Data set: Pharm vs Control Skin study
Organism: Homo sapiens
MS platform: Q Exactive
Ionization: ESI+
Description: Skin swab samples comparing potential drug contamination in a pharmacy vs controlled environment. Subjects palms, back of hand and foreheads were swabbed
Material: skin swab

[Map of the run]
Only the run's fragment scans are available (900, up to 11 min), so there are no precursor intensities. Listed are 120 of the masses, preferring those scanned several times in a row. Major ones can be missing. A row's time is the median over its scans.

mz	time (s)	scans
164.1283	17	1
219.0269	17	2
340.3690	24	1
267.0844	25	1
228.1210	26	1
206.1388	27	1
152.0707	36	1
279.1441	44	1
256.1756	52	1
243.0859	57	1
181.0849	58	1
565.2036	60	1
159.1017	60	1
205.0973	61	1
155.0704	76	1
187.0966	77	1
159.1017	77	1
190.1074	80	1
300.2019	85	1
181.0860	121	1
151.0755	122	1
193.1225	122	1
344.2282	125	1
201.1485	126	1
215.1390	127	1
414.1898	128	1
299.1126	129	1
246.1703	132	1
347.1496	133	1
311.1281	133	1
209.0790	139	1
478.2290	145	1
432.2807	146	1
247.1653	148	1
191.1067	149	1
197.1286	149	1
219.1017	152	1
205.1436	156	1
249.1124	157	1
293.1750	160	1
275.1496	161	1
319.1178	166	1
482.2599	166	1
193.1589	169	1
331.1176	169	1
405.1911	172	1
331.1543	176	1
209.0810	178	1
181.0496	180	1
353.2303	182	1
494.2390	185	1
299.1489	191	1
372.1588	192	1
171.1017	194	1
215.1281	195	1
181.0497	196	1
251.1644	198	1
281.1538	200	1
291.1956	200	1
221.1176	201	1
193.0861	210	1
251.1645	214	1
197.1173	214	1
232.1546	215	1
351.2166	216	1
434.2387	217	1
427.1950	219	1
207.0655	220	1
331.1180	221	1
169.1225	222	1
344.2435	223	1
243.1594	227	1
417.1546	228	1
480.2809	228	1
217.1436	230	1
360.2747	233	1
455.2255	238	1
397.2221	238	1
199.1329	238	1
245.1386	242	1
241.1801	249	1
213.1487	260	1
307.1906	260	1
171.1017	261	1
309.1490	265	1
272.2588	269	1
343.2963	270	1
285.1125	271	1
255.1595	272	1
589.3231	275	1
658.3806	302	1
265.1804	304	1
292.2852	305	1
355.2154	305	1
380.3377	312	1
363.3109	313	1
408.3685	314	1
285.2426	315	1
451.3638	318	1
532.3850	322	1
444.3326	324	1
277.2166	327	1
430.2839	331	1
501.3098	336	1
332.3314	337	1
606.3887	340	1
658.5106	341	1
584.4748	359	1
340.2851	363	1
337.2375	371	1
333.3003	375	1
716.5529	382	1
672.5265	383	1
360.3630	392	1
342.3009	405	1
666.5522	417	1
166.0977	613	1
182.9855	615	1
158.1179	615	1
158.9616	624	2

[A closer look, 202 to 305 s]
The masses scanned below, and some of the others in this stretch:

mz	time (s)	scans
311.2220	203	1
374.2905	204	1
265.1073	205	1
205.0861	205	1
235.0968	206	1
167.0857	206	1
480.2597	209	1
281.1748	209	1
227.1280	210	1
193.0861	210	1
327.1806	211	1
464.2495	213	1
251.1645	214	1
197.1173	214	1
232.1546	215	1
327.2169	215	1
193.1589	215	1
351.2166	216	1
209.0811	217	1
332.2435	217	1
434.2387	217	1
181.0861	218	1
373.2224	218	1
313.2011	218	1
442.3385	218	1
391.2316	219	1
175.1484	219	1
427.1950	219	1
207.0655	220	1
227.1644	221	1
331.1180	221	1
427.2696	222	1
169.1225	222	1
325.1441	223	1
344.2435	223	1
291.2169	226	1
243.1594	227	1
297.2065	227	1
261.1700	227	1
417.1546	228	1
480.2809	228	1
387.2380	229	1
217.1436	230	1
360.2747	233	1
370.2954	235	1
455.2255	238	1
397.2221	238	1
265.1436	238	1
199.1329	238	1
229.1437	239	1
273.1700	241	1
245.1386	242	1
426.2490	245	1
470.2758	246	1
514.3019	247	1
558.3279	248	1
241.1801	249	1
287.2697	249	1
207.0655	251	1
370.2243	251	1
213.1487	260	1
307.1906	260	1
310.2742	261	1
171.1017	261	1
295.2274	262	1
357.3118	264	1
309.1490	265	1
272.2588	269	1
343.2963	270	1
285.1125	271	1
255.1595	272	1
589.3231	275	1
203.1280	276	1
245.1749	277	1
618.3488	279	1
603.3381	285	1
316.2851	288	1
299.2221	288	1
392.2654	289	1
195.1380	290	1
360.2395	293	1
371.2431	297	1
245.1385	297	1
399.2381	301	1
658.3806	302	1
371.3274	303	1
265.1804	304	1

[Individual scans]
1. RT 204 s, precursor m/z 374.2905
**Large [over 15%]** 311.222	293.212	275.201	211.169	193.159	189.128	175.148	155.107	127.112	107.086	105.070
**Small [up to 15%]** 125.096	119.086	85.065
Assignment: Tentative composition C20H40NO5+. Another ion of the same compound would help confirm this.
Fragment ions:
  311.222 = C18H31O4+
  293.212 = C18H29O3+
  275.201 = C18H27O2+
  211.169 = C13H23O2+
  193.159 = C13H21O+
  189.128 = C13H17O+
  175.148 = C13H19+
  155.107 = C9H15O2+
  127.112 = C8H15O+
  125.096 = C8H13O+
  119.086 = C9H11+
  107.086 = C8H11+
  105.070 = C8H9+
  85.065 = C5H9O+

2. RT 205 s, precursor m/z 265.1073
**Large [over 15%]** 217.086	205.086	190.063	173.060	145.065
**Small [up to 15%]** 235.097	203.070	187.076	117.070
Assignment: The ion is C14H17O5+.
Fragment ions:
  235.097 = C13H15O4+ (CH2O lost)
  217.086 = C13H13O3+ (CH4O2 lost)
  205.086 = C12H13O3+ (C2H4O2 lost)
  203.070 = C12H11O3+ (C2H6O2 lost)
  190.063 = C11H10O3+•
  173.060 = C11H9O2+ (C3H8O3 lost)
  145.065 = C10H9O+
  117.070 = C9H9+

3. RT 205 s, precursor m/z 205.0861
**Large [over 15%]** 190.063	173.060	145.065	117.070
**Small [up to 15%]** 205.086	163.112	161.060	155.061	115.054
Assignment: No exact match. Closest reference: Sinapyl alcohol, COc1cc(C=CCO)cc(OC)c1O ([M+H-H2O]+ 193.0859), shifted by +12.0000 (+C). Ion formula C12H13O3+. The link is tentative.
Fragment ions:
  205.086 = C12H13O3+ (precursor)
  173.060 = C11H9O2+ (CH4O lost)
  161.060 = C10H9O2+ (C2H4O lost)
  145.065 = C10H9O+ (C2H4O2 lost)
  117.070 = C9H9+ (C3H4O3 lost)
  115.054 = C9H7+ (C3H6O3 lost)

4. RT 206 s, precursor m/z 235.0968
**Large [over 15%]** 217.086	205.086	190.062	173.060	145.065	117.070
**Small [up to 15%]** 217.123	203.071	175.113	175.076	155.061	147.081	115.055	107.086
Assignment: Likely formula C13H14O4 ([M+H]+, ion C13H15O4+).
Fragment ions:
  217.086 = C13H13O3+ (H2O lost)
  205.086 = C12H13O3+ (CH2O lost)
  203.071 = C12H11O3+ (CH4O lost)
  190.062 = C11H10O3+•
  175.076 = C11H11O2+ (C2H4O2 lost)
  173.060 = C11H9O2+ (C2H6O2 lost)
  147.081 = C10H11O+ (C3H4O3 lost)
  145.065 = C10H9O+ (C3H6O3 lost)
  117.070 = C9H9+
  115.055 = C9H7+
  107.086 = C8H11+

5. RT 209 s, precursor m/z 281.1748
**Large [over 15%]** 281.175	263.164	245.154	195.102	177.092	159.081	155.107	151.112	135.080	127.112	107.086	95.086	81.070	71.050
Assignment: The ion is C16H25O4+.
Fragment ions:
  281.175 = C16H25O4+ (precursor)
  263.164 = C16H23O3+ (H2O lost)
  245.154 = C16H21O2+ (2 H2O lost)
  195.102 = C11H15O3+ (C5H10O lost)
  177.092 = C11H13O2+
  155.107 = C9H15O2+
  151.112 = C10H15O+
  135.080 = C9H11O+
  127.112 = C8H15O+
  107.086 = C8H11+
  95.086 = C7H11+
  81.070 = C6H9+
  71.050 = C4H7O+

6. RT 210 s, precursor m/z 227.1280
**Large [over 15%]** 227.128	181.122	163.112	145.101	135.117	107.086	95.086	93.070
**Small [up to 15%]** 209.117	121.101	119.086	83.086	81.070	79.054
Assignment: The ion is C12H19O4+.
Fragment ions:
  227.128 = C12H19O4+ (precursor)
  209.117 = C12H17O3+ (H2O lost)
  181.122 = C11H17O2+ (CH2O2 lost)
  163.112 = C11H15O+ (CH2O2 + H2O lost)
  145.101 = C11H13+
  135.117 = C10H15+ (C2H4O4 lost)
  121.101 = C9H13+
  119.086 = C9H11+
  107.086 = C8H11+
  95.086 = C7H11+
  93.070 = C7H9+
  83.086 = C6H11+
  81.070 = C6H9+
  79.054 = C6H7+

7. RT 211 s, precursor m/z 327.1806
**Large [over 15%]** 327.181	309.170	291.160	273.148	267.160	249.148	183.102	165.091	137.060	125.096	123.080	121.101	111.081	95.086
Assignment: Likely formula C17H26O6 ([M+H]+, ion C17H27O6+).
Fragment ions:
  327.181 = C17H27O6+ (precursor)
  309.170 = C17H25O5+ (H2O lost)
  291.160 = C17H23O4+ (2 H2O lost)
  273.148 = C17H21O3+ (3 H2O lost)
  267.160 = C15H23O4+ (C2H4O2 lost)
  249.148 = C15H21O3+ (C2H6O3 lost)
  183.102 = C10H15O3+
  165.091 = C10H13O2+
  137.060 = C8H9O2+
  125.096 = C8H13O+
  123.080 = C8H11O+
  121.101 = C9H13+
  111.081 = C7H11O+
  95.086 = C7H11+

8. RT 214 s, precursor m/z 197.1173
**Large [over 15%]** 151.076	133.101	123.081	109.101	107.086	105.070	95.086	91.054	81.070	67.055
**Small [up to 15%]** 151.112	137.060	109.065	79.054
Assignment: The ion is C11H17O3+.
Fragment ions:
  151.112 = C10H15O+ (CH2O2 lost)
  151.076 = C9H11O2+ (C2H6O lost)
  137.060 = C8H9O2+ (C3H8O lost)
  133.101 = C10H13+ (CH2O2 + H2O lost)
  123.081 = C8H11O+ (C3H6O2 lost)
  109.101 = C8H13+ (C3H4O3 lost)
  109.065 = C7H9O+ (C4H8O2 lost)
  107.086 = C8H11+ (C3H6O3 lost)
  105.070 = C8H9+ (C3H8O3 lost)
  95.086 = C7H11+
  91.054 = C7H7+
  81.070 = C6H9+
  79.054 = C6H7+
  67.055 = C5H7+

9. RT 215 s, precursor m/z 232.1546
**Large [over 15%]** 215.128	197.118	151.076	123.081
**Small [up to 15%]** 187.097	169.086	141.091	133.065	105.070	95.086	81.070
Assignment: The ion is C11H22NO4+.
Fragment ions:
  215.128 = C11H19O4+ (NH3 lost)
  197.118 = C11H17O3+ (H2O + NH3 lost)
  187.097 = C9H15O4+ (C2H7N lost)
  169.086 = C9H13O3+
  151.076 = C9H11O2+
  141.091 = C8H13O2+ (C3H9NO2 lost)
  133.065 = C9H9O+
  123.081 = C8H11O+
  105.070 = C8H9+
  95.086 = C7H11+
  81.070 = C6H9+

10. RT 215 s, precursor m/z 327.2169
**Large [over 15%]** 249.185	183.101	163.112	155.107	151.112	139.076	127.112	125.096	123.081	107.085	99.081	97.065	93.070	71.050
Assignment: The ion is C18H31O5+.
Fragment ions:
  249.185 = C16H25O2+ (C2H6O3 lost)
  183.101 = C10H15O3+
  163.112 = C11H15O+
  155.107 = C9H15O2+
  151.112 = C10H15O+
  139.076 = C8H11O2+
  127.112 = C8H15O+
  125.096 = C8H13O+
  123.081 = C8H11O+
  107.085 = C8H11+
  99.081 = C6H11O+
  97.065 = C6H9O+
  93.070 = C7H9+
  71.050 = C4H7O+

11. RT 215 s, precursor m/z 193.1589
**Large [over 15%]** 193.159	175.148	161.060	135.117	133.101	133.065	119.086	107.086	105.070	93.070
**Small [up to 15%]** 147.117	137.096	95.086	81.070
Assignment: Likely formula C13H20O ([M+H]+, ion C13H21O+).
Candidates for C13H20O [M+H]+, with the chance of each:
  Ionone, CC(=O)C=CC1C(C)=CCCC1(C)C: 0.07
  1-(3-methyl-6-prop-1-en-2-ylcyclohex-2-en-1-yl)propan-2-one, C=C(C)C1CCC(C)=CC1CC(C)=O: 0.05
  pseudoionone, CC(=O)C=CC=C(C)CCC=C(C)C: 0.04
  none of these: 0.84
Fragment ions:
  193.159 = C13H21O+ (precursor)
  175.148 = C13H19+ (H2O lost)
  147.117 = C11H15+ (C2H6O lost)
  137.096 = C9H13O+ (C4H8 lost)
  135.117 = C10H15+ (C3H6O lost)
  133.101 = C10H13+ (C3H8O lost)
  119.086 = C9H11+ (C4H10O lost)
  107.086 = C8H11+ (C5H10O lost)
  105.070 = C8H9+ (C5H12O lost)
  95.086 = C7H11+ (C6H10O lost)
  93.070 = C7H9+
  81.070 = C6H9+

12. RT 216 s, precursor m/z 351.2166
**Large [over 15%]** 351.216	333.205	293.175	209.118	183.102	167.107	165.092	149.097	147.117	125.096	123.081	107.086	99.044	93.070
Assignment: The ion is C20H31O5+.
Fragment ions:
  351.216 = C20H31O5+ (precursor)
  293.175 = C17H25O4+ (C3H6O lost)
  209.118 = C12H17O3+
  183.102 = C10H15O3+
  167.107 = C10H15O2+
  165.092 = C10H13O2+
  149.097 = C10H13O+
  147.117 = C11H15+
  125.096 = C8H13O+
  123.081 = C8H11O+
  107.086 = C8H11+
  99.044 = C5H7O2+
  93.070 = C7H9+

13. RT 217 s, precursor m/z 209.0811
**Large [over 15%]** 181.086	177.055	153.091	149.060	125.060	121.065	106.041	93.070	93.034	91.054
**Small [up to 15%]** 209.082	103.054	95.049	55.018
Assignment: The ion is C11H13O4+.
Fragment ions:
  209.082 = C11H13O4+ (precursor)
  181.086 = C10H13O3+ (CO lost)
  177.055 = C10H9O3+ (CH4O lost)
  153.091 = C9H13O2+ (C2O2 lost)
  149.060 = C9H9O2+ (C2H4O2 lost)
  125.060 = C7H9O2+ (C4H4O2 lost)
  121.065 = C8H9O+ (C3H4O3 lost)
  106.041 = C7H6O+•
  103.054 = C8H7+
  95.049 = C6H7O+
  93.070 = C7H9+
  93.034 = C6H5O+
  91.054 = C7H7+
  55.018 = C3H3O+

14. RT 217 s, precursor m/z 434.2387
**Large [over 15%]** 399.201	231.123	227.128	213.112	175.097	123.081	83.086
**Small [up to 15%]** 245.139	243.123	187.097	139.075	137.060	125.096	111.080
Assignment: Likely formula C20H32O9 ([M+NH4]+, ion C20H36NO9+).
Fragment ions:
  245.139 = C12H21O5+
  243.123 = C12H19O5+
  231.123 = C11H19O5+
  227.128 = C12H19O4+
  213.112 = C11H17O4+
  187.097 = C9H15O4+
  175.097 = C8H15O4+
  139.075 = C8H11O2+
  137.060 = C8H9O2+
  125.096 = C8H13O+
  123.081 = C8H11O+
  111.080 = C7H11O+
  83.086 = C6H11+

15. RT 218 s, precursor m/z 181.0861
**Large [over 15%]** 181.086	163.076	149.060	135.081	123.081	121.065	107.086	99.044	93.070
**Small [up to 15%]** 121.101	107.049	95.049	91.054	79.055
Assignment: The ion is C10H13O3+.
Fragment ions:
  181.086 = C10H13O3+ (precursor)
  163.076 = C10H11O2+ (H2O lost)
  149.060 = C9H9O2+ (CH4O lost)
  135.081 = C9H11O+ (CH2O2 lost)
  123.081 = C8H11O+ (C2H2O2 lost)
  121.065 = C8H9O+ (C2H4O2 lost)
  107.086 = C8H11+ (C2H2O3 lost)
  107.049 = C7H7O+ (C3H6O2 lost)
  99.044 = C5H7O2+ (C5H6O lost)
  95.049 = C6H7O+ (C4H6O2 lost)
  93.070 = C7H9+ (C3H4O3 lost)
  91.054 = C7H7+ (C3H6O3 lost)
  79.055 = C6H7+

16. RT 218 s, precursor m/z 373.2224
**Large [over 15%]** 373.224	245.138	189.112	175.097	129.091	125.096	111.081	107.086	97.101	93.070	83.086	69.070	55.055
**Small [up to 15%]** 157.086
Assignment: Tentative composition C19H33O7+.
Fragment ions:
  373.224 = C19H33O7+ (precursor)
  245.138 = C12H21O5+
  189.112 = C9H17O4+
  175.097 = C8H15O4+
  157.086 = C8H13O3+
  129.091 = C7H13O2+
  125.096 = C8H13O+
  111.081 = C7H11O+
  107.086 = C8H11+
  97.101 = C7H13+
  93.070 = C7H9+
  83.086 = C6H11+
  69.070 = C5H9+
  55.055 = C4H7+

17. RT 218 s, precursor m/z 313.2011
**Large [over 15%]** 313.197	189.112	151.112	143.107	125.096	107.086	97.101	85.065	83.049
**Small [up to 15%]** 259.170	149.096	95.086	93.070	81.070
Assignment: The ion is C17H29O5+.
Fragment ions:
  259.170 = C17H23O2+ (3 H2O lost)
  189.112 = C9H17O4+
  151.112 = C10H15O+
  149.096 = C10H13O+
  143.107 = C8H15O2+
  125.096 = C8H13O+
  107.086 = C8H11+
  97.101 = C7H13+
  95.086 = C7H11+
  93.070 = C7H9+
  85.065 = C5H9O+
  83.049 = C5H7O+
  81.070 = C6H9+

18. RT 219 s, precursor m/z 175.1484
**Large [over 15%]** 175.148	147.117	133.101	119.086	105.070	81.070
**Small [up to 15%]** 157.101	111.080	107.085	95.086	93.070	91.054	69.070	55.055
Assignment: Appears at about the same time as scan 11, and the two masses fit one molecule, C13H20O, as [M+H]+ there and [M+H-H2O]+ here. So this ion is probably C13H19+.
Candidates for C13H20O [M+H-H2O]+, with the chance of each:
  2,5,5-trimethyl-1,3,6,7-tetrahydronaphthalen-2-ol, CC1(O)CC=C2C(=CCCC2(C)C)C1: 0.12
  CC1=CC2=CC(O)CC(C)(C)C2CC1 (in silico): 0.03
  none of these: 0.85
Fragment ions:
  175.148 = C13H19+ (precursor)
  147.117 = C11H15+ (C2H4 lost)
  133.101 = C10H13+ (C3H6 lost)
  119.086 = C9H11+ (C4H8 lost)
  107.085 = C8H11+ (C5H8 lost)
  105.070 = C8H9+ (C5H10 lost)
  95.086 = C7H11+ (C6H8 lost)
  93.070 = C7H9+ (C6H10 lost)
  91.054 = C7H7+ (C6H12 lost)
  81.070 = C6H9+ (C7H10 lost)
  69.070 = C5H9+
  55.055 = C4H7+

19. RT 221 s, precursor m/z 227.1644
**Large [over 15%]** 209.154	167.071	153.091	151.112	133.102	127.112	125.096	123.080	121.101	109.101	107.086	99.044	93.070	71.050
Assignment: Likely formula C13H22O3 ([M+H]+, ion C13H23O3+).
Candidates for C13H22O3 [M+H]+, with the chance of each:
  6,6-dimethyl-2,5,10-undecanetrione, CC(=O)CCCC(C)(C)C(=O)CCC(C)=O: 0.14
  none of these: 0.86
Fragment ions:
  209.154 = C13H21O2+ (H2O lost)
  153.091 = C9H13O2+ (C4H10O lost)
  151.112 = C10H15O+ (C3H8O2 lost)
  133.102 = C10H13+
  127.112 = C8H15O+
  125.096 = C8H13O+
  123.080 = C8H11O+
  121.101 = C9H13+
  109.101 = C8H13+
  107.086 = C8H11+
  99.044 = C5H7O2+
  93.070 = C7H9+
  71.050 = C4H7O+

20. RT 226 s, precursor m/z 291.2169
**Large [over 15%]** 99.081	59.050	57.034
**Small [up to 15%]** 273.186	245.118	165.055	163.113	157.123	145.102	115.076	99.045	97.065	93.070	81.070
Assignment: The ion is C15H31O5+. Possibly formed in the source.
Fragment ions:
  157.123 = C9H17O2+
  145.102 = C11H13+
  115.076 = C6H11O2+
  99.081 = C6H11O+
  99.045 = C5H7O2+
  97.065 = C6H9O+
  93.070 = C7H9+
  81.070 = C6H9+
  59.050 = C3H7O+
  57.034 = C3H5O+

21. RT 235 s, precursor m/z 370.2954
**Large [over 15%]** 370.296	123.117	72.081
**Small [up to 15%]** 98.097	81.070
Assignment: Neutral formula C21H39NO4 ([M+H]+); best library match Methyl 1,2,2,6,6-pentamethyl-4-piperidinyl sebacate, SMILES COC(=O)CCCCCCCCC(=O)OC1CC(C)(C)N(C)C(C)(C)C1. A positional isomer or stereoisomer could give the same spectrum.
Fragment ions:
  370.296 = C21H40NO4+ (precursor)
  123.117 = C9H15+
  98.097 = C6H12N+
  81.070 = C6H9+
  72.081 = C4H10N+

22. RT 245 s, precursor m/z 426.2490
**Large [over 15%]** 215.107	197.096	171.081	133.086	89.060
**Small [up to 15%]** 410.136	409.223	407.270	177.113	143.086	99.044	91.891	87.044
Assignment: Likely formula C22H32O7 ([M+NH4]+, ion C22H36NO7+).
Candidates for C22H32O7 [M+NH4]+, with the chance of each:
  OCCOCCOCCOCCOCCOCCOc1ccc2ccccc2c1: 0.19
  none of these: 0.81
Fragment ions:
  409.223 = C22H33O7+ (NH3 lost)
  215.107 = C14H15O2+
  197.096 = C14H13O+
  177.113 = C8H17O4+
  171.081 = C12H11O+
  143.086 = C11H11+
  133.086 = C6H13O3+
  99.044 = C5H7O2+
  89.060 = C4H9O2+
  87.044 = C4H7O2+

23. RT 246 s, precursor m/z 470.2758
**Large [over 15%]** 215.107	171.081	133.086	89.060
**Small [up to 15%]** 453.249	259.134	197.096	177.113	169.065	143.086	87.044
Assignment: Likely formula C24H36O8 ([M+NH4]+, ion C24H40NO8+).
Candidates for C24H36O8 [M+NH4]+, with the chance of each:
  OCCOCCOCCOCCOCCOCCOCCOc1cccc2ccccc12 (in silico): 0.09
  OCCOCCOCCOCCOCCOCCOCCOc1ccc2ccccc2c1 (in silico): 0.03
  none of these: 0.88
Fragment ions:
  453.249 = C24H37O8+ (NH3 lost)
  215.107 = C14H15O2+
  197.096 = C14H13O+
  177.113 = C8H17O4+
  171.081 = C12H11O+
  143.086 = C11H11+
  133.086 = C6H13O3+
  89.060 = C4H9O2+
  87.044 = C4H7O2+

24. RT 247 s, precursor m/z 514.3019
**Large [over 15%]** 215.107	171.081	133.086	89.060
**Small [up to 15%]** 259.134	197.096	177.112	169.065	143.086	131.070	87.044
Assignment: Likely formula C26H40O9 ([M+NH4]+, ion C26H44NO9+).
Fragment ions:
  259.134 = C16H19O3+
  215.107 = C14H15O2+
  197.096 = C14H13O+
  177.112 = C8H17O4+
  171.081 = C12H11O+
  169.065 = C12H9O+
  143.086 = C11H11+
  133.086 = C6H13O3+
  89.060 = C4H9O2+
  87.044 = C4H7O2+

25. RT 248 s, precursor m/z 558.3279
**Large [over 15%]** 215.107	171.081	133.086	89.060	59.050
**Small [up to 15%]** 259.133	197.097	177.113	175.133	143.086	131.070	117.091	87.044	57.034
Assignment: Likely formula C28H44O10 ([M+NH4]+, ion C28H48NO10+).
Candidates for C28H44O10 [M+NH4]+, with the chance of each:
  OCCOCCOCCOCCOCCOCCOCCOCCOCCOc1cccc2ccccc12: 0.20
  OCCOCCOCCOCCOCCOCCOCCOCCOCCOc1ccc2ccccc2c1: 0.12
  none of these: 0.68
Fragment ions:
  259.133 = C16H19O3+
  215.107 = C14H15O2+
  197.097 = C14H13O+
  177.113 = C8H17O4+
  175.133 = C9H19O3+
  171.081 = C12H11O+
  143.086 = C11H11+
  133.086 = C6H13O3+
  131.070 = C6H11O3+
  117.091 = C6H13O2+
  89.060 = C4H9O2+
  87.044 = C4H7O2+
  59.050 = C3H7O+
  57.034 = C3H5O+

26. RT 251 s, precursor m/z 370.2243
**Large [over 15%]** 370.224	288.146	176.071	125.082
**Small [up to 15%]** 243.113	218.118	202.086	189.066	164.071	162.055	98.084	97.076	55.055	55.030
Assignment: [M+H]+, C20H27N5O2, C1Cc2cc(OCCCCc3nnnn3C3CCCCC3)ccc2NC1=O, Cilostazol [level 2] Stereochemistry is not determined.
Fragment ions:
  370.224 = C20H28N5O2+ (precursor)
  288.146 = C14H18N5O2+ (*n1nnnc1CCCCOc1ccc2c(c1)CCC(=O)N2)
  243.113 = C14H15N2O2+
  218.118 = C13H16NO2+ (*CCCCOc1ccc2c(c1)CCC(=O)N2)
  202.086 = C12H12NO2+
  189.066 = C10H9N2O2+
  176.071 = C10H10NO2+ (*COc1ccc2c(c1)CCC(=O)N2)
  164.071 = C9H10NO2+ (*Oc1ccc2c(c1)CCC(=O)N2)
  162.055 = C9H8NO2+ (*Oc1ccc2c(c1)CCC(=O)N2)
  125.082 = C5H9N4+
  97.076 = C5H9N2+
  55.055 = C4H7+
  55.030 = C2H3N2+

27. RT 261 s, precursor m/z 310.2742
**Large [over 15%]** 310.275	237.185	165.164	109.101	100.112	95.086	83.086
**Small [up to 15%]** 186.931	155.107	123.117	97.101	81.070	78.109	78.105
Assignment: [M+H]+ of dicyclomine (C19H35NO2); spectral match. CCN(CC)CCOC(=O)C1(C2CCCCC2)CCCCC1.
Fragment ions:
  310.275 = C19H36NO2+ (precursor)
  237.185 = C15H25O2+ (*CCOC(=O)C1(C2CCCCC2)CCCCC1)
  165.164 = C12H21+ (*C1(C2CCCCC2)CCCCC1)
  155.107 = C9H15O2+
  123.117 = C9H15+
  109.101 = C8H13+
  100.112 = C6H14N+ (*CCN(CC)CC)
  97.101 = C7H13+
  95.086 = C7H11+
  83.086 = C6H11+ (*C1CCCCC1)
  81.070 = C6H9+

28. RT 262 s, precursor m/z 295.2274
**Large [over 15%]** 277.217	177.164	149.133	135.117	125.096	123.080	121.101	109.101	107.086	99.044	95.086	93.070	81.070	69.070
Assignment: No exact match. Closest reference: FA 18:3;O2 ([M+H-H2O]+ 293.2111), shifted by +2.0157 (+H2). That gives C18H31O3+. Treat the relationship as a lead only.
Fragment ions:
  277.217 = C18H29O2+ (H2O lost)
  149.133 = C11H17+
  135.117 = C10H15+
  125.096 = C8H13O+
  123.080 = C8H11O+
  121.101 = C9H13+
  109.101 = C8H13+
  107.086 = C8H11+
  95.086 = C7H11+
  93.070 = C7H9+
  81.070 = C6H9+
  69.070 = C5H9+

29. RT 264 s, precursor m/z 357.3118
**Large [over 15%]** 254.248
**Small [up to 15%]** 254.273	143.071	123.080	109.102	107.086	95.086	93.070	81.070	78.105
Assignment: The ion is C20H41N2O3+.
Candidates for C20H40N2O3 [M+H]+, with the chance of each:
  carboxymethyl-dimethyl-[3-(tridecanoylamino)propyl]azanium, CCCCCCCCCCCCC(=O)NCCC[N+](C)(C)CC(=O)[O-]: 0.22
  CCCCCCCCCCCCCC(=O)NCC[N+](C)(C)CC(=O)[O-] (in silico): 0.03
  none of these: 0.75
Fragment ions:
  254.248 = C16H32NO+
  143.071 = C7H11O3+
  123.080 = C8H11O+
  95.086 = C7H11+
  93.070 = C7H9+
  81.070 = C6H9+

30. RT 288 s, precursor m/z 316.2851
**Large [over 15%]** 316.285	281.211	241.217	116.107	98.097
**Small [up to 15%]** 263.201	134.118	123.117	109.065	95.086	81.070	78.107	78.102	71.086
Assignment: Likely formula C18H37NO3 ([M+H]+, ion C18H38NO3+).
Candidates for C18H37NO3 [M+H]+, with the chance of each:
  N,N-bis(2-hydroxypropyl)dodecanamide, CCCCCCCCCCCC(=O)N(CC(C)O)CC(C)O: 0.24
  none of these: 0.76
Fragment ions:
  316.285 = C18H38NO3+ (precursor)
  241.217 = C15H29O2+ (C3H9NO lost)
  134.118 = C6H16NO2+
  123.117 = C9H15+
  116.107 = C6H14NO+
  109.065 = C7H9O+
  98.097 = C6H12N+
  95.086 = C7H11+
  81.070 = C6H9+
  71.086 = C5H11+

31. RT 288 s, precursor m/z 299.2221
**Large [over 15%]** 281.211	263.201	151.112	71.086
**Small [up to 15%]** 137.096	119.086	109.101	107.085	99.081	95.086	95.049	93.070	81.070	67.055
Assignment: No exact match. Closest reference: FA 18:2;O3 ([M+H-H2O]+ 311.2217), shifted by -12.0000 (-C). That gives C17H31O4+. The formula is firmer than the structure.
Fragment ions:
  281.211 = C17H29O3+ (H2O lost)
  263.201 = C17H27O2+ (2 H2O lost)
  151.112 = C10H15O+
  137.096 = C9H13O+
  119.086 = C9H11+
  109.101 = C8H13+
  107.085 = C8H11+
  99.081 = C6H11O+
  95.086 = C7H11+
  95.049 = C6H7O+
  93.070 = C7H9+
  81.070 = C6H9+
  71.086 = C5H11+
  67.055 = C5H7+

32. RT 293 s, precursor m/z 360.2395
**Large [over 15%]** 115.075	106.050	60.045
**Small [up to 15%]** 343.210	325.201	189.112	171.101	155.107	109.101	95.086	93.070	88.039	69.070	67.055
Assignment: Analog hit: FA 15:1 amide of serine | [M+H]+ | delta +31.9898 | +O2. Formula C18H33NO6, [M+H]+. Likely change: two more oxygens. The link is tentative.
Fragment ions:
  155.107 = C9H15O2+
  115.075 = C6H11O2+
  109.101 = C8H13+
  106.050 = C3H8NO3+
  95.086 = C7H11+
  93.070 = C7H9+
  88.039 = C3H6NO2+
  69.070 = C5H9+
  67.055 = C5H7+
  60.045 = C2H6NO+

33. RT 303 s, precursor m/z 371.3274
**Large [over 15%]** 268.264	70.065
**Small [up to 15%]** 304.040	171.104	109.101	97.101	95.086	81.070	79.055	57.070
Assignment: The ion is C21H43N2O3+.
Fragment ions:
  268.264 = C17H34NO+
  109.101 = C8H13+
  97.101 = C7H13+
  95.086 = C7H11+
  81.070 = C6H9+
  79.055 = C6H7+
  70.065 = C4H8N+
  57.070 = C4H9+

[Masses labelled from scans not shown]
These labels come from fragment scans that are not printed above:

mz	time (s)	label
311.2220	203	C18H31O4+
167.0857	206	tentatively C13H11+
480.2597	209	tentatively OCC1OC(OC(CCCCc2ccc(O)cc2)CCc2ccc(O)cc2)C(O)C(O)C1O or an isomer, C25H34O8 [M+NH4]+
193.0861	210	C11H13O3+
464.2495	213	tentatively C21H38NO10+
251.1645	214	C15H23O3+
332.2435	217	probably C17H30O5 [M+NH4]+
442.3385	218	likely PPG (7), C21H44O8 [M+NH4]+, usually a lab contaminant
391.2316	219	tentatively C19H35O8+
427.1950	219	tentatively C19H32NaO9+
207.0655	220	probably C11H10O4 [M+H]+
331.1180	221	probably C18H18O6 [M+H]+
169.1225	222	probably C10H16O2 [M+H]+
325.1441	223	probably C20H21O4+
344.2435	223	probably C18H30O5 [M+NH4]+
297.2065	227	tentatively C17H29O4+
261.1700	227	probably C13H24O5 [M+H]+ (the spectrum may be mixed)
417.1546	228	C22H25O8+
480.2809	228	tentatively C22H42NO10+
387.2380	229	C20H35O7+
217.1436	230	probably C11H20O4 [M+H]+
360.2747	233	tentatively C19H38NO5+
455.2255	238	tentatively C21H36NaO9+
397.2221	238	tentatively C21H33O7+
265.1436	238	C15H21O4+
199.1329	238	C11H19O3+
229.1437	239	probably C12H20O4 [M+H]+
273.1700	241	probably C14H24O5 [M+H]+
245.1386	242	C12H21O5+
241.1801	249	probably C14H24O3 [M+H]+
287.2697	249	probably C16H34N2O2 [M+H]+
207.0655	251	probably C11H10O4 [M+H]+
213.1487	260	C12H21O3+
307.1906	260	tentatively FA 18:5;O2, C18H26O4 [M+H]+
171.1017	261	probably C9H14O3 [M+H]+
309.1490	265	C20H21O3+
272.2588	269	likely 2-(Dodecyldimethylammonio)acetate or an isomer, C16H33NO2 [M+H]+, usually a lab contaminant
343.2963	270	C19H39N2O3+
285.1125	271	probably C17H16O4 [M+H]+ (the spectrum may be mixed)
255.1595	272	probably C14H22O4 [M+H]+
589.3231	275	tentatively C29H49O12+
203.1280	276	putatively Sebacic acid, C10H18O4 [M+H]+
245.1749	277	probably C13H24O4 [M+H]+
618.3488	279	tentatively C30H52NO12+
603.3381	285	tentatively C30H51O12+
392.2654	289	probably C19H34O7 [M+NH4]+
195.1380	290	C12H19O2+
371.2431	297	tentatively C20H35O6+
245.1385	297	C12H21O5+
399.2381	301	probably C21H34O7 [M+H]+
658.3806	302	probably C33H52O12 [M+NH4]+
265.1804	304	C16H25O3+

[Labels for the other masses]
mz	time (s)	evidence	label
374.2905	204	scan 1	tentatively C20H40NO5+
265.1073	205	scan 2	C14H17O5+
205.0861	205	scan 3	C12H13O3+
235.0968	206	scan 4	probably C13H14O4 [M+H]+
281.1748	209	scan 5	C16H25O4+
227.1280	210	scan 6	C12H19O4+
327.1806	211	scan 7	probably C17H26O6 [M+H]+
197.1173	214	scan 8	C11H17O3+
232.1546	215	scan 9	C11H22NO4+
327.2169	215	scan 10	C18H31O5+
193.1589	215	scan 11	probably C13H20O [M+H]+
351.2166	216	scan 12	C20H31O5+
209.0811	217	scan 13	C11H13O4+
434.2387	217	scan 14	probably C20H32O9 [M+NH4]+
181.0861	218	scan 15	C10H13O3+
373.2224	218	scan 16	tentatively C19H33O7+
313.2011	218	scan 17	C17H29O5+
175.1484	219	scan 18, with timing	probably [M+H-H2O]+ of the molecule that gives 193.1589 (C13H20O)
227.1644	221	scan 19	probably C13H22O3 [M+H]+
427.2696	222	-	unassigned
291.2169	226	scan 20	C15H31O5+
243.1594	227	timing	probably [M+H-H2O]+ of the molecule that gives 261.1700 (C13H24O5)
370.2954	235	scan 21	putatively Methyl 1,2,2,6,6-pentamethyl-4-piperidinyl sebacate, C21H39NO4 [M+H]+, usually a lab contaminant
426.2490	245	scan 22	probably C22H32O7 [M+NH4]+
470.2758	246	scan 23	probably C24H36O8 [M+NH4]+
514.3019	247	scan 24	probably C26H40O9 [M+NH4]+
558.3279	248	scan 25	probably C28H44O10 [M+NH4]+
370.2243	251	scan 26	putatively Cilostazol, C20H27N5O2 [M+H]+
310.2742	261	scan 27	putatively dicyclomine, C19H35NO2 [M+H]+
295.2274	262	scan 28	C18H31O3+
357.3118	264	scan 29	C20H41N2O3+
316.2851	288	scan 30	probably C18H37NO3 [M+H]+
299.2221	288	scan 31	C17H31O4+
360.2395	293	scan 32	probably C18H33NO6 [M+H]+
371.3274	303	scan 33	C21H43N2O3+

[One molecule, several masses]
- At 215 s, 2 masses probably come from one molecule, C13H20O: 193.1589 [M+H]+ and 175.1484 [M+H-H2O]+.
- At 227 s, 2 masses probably come from one molecule, C13H24O5: 261.1700 [M+H]+ and 243.1594 [M+H-H2O]+.